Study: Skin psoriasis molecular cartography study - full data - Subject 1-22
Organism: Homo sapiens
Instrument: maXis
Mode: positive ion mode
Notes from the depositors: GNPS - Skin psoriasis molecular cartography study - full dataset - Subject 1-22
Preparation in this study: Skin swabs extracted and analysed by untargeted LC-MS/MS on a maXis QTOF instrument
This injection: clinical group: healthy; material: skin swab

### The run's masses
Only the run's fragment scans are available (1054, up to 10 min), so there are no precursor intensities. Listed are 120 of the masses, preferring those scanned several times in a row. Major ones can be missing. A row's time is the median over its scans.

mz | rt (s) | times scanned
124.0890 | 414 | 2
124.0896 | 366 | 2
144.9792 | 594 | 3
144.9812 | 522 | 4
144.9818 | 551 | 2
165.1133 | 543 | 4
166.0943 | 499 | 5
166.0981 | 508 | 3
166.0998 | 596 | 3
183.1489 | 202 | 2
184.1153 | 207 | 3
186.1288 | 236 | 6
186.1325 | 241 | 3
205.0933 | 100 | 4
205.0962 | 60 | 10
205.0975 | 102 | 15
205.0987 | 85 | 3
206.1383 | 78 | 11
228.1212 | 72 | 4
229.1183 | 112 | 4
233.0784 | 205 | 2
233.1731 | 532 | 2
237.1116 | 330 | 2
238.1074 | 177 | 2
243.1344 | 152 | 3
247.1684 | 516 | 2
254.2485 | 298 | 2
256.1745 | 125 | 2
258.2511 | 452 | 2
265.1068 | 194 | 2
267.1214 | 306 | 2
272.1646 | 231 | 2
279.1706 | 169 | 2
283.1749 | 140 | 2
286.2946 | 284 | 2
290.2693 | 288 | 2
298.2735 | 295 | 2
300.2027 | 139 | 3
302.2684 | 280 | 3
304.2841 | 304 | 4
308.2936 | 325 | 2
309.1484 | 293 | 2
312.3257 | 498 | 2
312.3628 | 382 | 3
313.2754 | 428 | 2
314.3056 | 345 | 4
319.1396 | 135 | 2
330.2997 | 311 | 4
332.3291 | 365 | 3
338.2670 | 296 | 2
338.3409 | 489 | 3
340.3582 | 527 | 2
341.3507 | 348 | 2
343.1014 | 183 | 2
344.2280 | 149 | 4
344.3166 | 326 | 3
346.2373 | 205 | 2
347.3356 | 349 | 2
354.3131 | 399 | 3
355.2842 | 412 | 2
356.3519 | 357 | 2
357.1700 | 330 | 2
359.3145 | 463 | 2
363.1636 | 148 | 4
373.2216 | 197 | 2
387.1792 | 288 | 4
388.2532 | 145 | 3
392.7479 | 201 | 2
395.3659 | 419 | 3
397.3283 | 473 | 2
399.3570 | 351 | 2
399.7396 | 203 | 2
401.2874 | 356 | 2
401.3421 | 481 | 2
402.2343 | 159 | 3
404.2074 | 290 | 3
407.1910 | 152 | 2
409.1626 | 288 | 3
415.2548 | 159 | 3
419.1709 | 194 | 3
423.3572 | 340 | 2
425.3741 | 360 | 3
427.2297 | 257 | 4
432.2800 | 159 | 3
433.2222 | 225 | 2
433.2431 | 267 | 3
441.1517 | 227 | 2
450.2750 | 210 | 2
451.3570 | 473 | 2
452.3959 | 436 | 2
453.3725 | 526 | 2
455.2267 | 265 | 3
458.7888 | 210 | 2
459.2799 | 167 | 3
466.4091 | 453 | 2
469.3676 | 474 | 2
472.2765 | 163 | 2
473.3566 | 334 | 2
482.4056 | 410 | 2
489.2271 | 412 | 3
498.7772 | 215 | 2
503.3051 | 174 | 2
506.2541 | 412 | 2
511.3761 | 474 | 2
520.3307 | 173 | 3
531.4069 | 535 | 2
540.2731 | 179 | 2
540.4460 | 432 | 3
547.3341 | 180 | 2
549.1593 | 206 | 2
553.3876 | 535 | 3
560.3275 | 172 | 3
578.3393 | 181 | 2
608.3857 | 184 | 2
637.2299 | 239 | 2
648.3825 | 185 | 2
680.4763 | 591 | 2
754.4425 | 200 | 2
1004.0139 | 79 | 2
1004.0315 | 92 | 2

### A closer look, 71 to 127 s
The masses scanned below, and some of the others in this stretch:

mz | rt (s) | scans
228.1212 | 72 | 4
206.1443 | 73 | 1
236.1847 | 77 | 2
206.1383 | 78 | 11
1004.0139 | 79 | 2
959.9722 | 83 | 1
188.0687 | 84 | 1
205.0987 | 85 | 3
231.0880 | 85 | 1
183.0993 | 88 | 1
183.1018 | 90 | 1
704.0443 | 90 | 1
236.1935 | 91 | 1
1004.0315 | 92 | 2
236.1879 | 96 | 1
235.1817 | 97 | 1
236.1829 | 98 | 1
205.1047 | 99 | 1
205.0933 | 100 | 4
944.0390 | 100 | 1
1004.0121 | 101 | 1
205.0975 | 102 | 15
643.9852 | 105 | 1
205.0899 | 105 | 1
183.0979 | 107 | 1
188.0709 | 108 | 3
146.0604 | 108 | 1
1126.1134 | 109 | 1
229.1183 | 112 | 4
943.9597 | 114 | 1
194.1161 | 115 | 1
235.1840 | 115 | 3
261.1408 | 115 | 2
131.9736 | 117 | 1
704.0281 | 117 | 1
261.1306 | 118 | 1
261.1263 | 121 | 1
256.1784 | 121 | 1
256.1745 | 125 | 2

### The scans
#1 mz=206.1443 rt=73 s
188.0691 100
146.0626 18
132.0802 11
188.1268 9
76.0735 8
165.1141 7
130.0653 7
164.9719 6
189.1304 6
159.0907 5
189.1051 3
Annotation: Unknown.

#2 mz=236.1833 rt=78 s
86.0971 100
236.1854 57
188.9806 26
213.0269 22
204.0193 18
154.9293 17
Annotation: Ion formula probably C14H23N2O+. What was isolated is the M+1 isotope of that ion.

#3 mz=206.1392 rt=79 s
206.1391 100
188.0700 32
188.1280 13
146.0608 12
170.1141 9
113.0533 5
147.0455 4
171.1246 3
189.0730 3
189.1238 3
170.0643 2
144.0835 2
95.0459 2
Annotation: Ion formula C9H20NO4+; adduct and structure open.

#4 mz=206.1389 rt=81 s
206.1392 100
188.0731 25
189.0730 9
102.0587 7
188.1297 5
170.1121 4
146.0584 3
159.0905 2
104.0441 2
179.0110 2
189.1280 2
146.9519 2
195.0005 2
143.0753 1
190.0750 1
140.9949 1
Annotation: Ion formula C9H20NO4+; adduct and structure open.

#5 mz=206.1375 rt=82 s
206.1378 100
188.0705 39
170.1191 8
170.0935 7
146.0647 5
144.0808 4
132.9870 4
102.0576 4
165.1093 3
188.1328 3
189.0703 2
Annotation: Ion formula C9H20NO4+; adduct and structure open. A better scan would help confirm this.

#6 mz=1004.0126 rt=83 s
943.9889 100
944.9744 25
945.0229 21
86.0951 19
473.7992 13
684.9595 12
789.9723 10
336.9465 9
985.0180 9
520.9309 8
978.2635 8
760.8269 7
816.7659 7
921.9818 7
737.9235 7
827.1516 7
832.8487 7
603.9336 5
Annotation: Neutral losses: C2H4O2 to 943.9889. Fragments with one fitting formula: 86.0951 C5H12N+.

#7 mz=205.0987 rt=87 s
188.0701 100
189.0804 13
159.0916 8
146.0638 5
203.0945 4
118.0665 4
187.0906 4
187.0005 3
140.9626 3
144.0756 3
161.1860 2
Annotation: [M+H]+ of C11H12N2O2; best candidate, uncertain: Tryptophan, NC(Cc1c[nH]c2ccccc12)C(=O)O. A better scan would help confirm this.
Candidates for C11H12N2O2 [M+H]+, with the chance of each:
  Tryptophan, NC(Cc1c[nH]c2ccccc12)C(=O)O (54%)
  2-(1H-indol-3-ylmethylamino)acetic acid, O=C(O)CNCc1c[nH]c2ccccc12 (3%)
  something else (43%)
Peak assignments:
  159.0916: C10H11N2+ (CH2O2 lost)
  188.0701: C11H10NO2+ (NH3 lost)

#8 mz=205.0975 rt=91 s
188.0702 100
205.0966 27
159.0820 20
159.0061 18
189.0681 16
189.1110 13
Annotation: Likely formula C11H12N2O2 ([M+H]+, ion C11H13N2O2+).
Peak assignments:
  188.0702: C11H10NO2+ (NH3 lost)
  205.0966: C11H13N2O2+ (precursor)

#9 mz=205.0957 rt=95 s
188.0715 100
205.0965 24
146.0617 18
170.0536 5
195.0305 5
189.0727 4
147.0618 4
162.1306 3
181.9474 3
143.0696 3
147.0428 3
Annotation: Likely Tryptophan, NC(Cc1c[nH]c2ccccc12)C(=O)O (C11H12N2O2, [M+H]+). A better scan would help confirm this.
Candidates for C11H12N2O2 [M+H]+, with the chance of each:
  Tryptophan, NC(Cc1c[nH]c2ccccc12)C(=O)O (81%)
  something else (19%)
Peak assignments:
  188.0715: C11H10NO2+ (NH3 lost)
  205.0965: C11H13N2O2+ (precursor)

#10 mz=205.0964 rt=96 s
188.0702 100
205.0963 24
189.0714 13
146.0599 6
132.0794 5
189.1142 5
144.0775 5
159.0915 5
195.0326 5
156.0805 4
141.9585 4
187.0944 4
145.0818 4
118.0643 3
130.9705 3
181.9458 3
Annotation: Likely Tryptophan, NC(Cc1c[nH]c2ccccc12)C(=O)O (C11H12N2O2, [M+H]+).
Candidates for C11H12N2O2 [M+H]+, with the chance of each:
  Tryptophan, NC(Cc1c[nH]c2ccccc12)C(=O)O (81%)
  something else (19%)
Peak assignments:
  132.0794: C9H10N+ (C2H3NO2 lost)
  146.0599: C9H8NO+ (C2H5NO lost)
  159.0915: C10H11N2+ tryptophan immonium
  188.0702: C11H10NO2+ (NH3 lost)
  205.0963: C11H13N2O2+ (precursor)

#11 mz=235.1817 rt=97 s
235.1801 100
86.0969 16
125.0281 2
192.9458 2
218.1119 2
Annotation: Ion formula probably C14H23N2O+.
Peak assignments:
  86.0969: C5H12N+
  235.1801: C14H23N2O+ (precursor)

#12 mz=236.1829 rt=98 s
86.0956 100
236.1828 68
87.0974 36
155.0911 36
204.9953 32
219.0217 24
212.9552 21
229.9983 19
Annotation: Ion formula probably C14H23N2O+. What was isolated is the M+1 isotope of that ion.

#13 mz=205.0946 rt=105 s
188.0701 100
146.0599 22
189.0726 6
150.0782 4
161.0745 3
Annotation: Ion formula probably C9H14N2NaO2+. Another ion of the same compound would help confirm this.

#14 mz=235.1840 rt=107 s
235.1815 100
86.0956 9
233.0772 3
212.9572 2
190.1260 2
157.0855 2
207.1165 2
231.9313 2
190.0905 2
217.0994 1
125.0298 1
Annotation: Neutral losses: C2H7N to 190.1260. Fragments with one fitting formula: 86.0956 C5H12N+.

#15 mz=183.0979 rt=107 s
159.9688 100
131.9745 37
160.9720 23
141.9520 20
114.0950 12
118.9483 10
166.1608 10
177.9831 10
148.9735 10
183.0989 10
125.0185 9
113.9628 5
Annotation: Likely inorganic or metal-containing ion.

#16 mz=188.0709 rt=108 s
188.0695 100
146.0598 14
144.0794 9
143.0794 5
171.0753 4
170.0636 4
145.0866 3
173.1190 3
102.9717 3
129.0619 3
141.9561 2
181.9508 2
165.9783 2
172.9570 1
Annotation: Ion formula C11H10NO2+; adduct and structure open.

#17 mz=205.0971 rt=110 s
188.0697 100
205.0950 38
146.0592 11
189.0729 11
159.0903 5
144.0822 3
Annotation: Likely Tryptophan, NC(Cc1c[nH]c2ccccc12)C(=O)O (C11H12N2O2, [M+H]+).
Candidates for C11H12N2O2 [M+H]+, with the chance of each:
  Tryptophan, NC(Cc1c[nH]c2ccccc12)C(=O)O (82%)
  something else (18%)
Peak assignments:
  146.0592: C9H8NO+ (C2H5NO lost)
  159.0903: C10H11N2+ tryptophan immonium
  188.0697: C11H10NO2+ (NH3 lost)
  205.0950: C11H13N2O2+ (precursor)

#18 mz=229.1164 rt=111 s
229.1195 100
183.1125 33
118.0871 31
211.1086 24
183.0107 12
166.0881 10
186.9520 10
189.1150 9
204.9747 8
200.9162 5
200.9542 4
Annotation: Tentatively Pyroglutamylvaline, CC(C)C(NC(=O)C1CCC(=O)N1)C(=O)O or a related isomer (C10H16N2O4, [M+H]+). A better scan would help confirm this.
Peak assignments:
  118.0871: C5H12NO2+
  183.1125: C9H15N2O2+ (CH2O2 lost)
  211.1086: C10H15N2O3+ (H2O lost)
  229.1195: C10H17N2O4+ (precursor)

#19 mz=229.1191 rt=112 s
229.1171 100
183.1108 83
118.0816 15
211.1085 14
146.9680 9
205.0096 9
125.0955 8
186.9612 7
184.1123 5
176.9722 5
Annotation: Ion formula C10H17N2O4+; adduct and structure open. A better scan would help confirm this.

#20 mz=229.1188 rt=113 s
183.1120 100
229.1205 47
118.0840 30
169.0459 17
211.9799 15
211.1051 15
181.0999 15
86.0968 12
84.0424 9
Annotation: Likely formula C10H16N2O4 ([M+H]+, ion C10H17N2O4+). A better scan would help confirm this.
Candidates for C10H16N2O4 [M+H]+, with the chance of each:
  Pyroglutamylvaline, CC(C)C(NC(=O)C1CCC(=O)N1)C(=O)O (24%)
  something else (76%)
Peak assignments:
  86.0968: C5H12N+
  183.1120: C9H15N2O2+ (CH2O2 lost)
  229.1205: C10H17N2O4+ (precursor)

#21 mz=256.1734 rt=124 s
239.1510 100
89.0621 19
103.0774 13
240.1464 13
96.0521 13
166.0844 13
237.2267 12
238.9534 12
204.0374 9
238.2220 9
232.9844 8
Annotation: Ion formula C10H26NO6+; adduct and structure open. A better scan would help confirm this.

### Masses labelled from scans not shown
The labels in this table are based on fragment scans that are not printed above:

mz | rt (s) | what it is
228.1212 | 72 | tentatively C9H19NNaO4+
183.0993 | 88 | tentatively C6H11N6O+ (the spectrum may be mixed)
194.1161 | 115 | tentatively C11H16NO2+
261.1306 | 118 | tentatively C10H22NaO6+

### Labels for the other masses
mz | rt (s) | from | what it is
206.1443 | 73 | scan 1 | unknown
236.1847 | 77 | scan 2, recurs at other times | perhaps an isotope peak of C14H23N2O+ (perhaps background, or a peak's tail)
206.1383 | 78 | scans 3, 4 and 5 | probably C9H20NO4+
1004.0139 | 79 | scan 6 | unknown
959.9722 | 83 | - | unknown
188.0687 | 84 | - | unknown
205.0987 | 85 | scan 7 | tentatively Tryptophan, C11H12N2O2 [M+H]+
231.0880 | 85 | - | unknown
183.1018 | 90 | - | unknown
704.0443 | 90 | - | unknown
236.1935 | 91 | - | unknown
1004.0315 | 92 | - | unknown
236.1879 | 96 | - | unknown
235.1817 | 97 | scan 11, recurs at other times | tentatively C14H23N2O+ (perhaps background, or a peak's tail)
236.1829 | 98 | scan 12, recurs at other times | perhaps an isotope peak of C14H23N2O+ (perhaps background, or a peak's tail)
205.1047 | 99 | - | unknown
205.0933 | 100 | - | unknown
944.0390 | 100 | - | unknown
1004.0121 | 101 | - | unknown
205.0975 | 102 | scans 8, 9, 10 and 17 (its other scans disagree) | likely Tryptophan, C11H12N2O2 [M+H]+
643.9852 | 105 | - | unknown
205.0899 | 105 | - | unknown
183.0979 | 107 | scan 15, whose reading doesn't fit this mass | unknown
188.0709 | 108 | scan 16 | probably C11H10NO2+
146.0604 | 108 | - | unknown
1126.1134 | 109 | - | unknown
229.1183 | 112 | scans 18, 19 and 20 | tentatively Pyroglutamylvaline or an isomer, C10H16N2O4 [M+H]+
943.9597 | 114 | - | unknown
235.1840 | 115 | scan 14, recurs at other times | unknown (perhaps background, or a peak's tail)
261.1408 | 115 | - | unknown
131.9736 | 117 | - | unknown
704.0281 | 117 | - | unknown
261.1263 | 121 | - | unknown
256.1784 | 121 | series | probably a PEG-type polymer or detergent, one of a series 44.026 Da apart in neutral mass
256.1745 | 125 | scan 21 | probably C10H26NO6+, in a PEG-type series, so probably a contaminant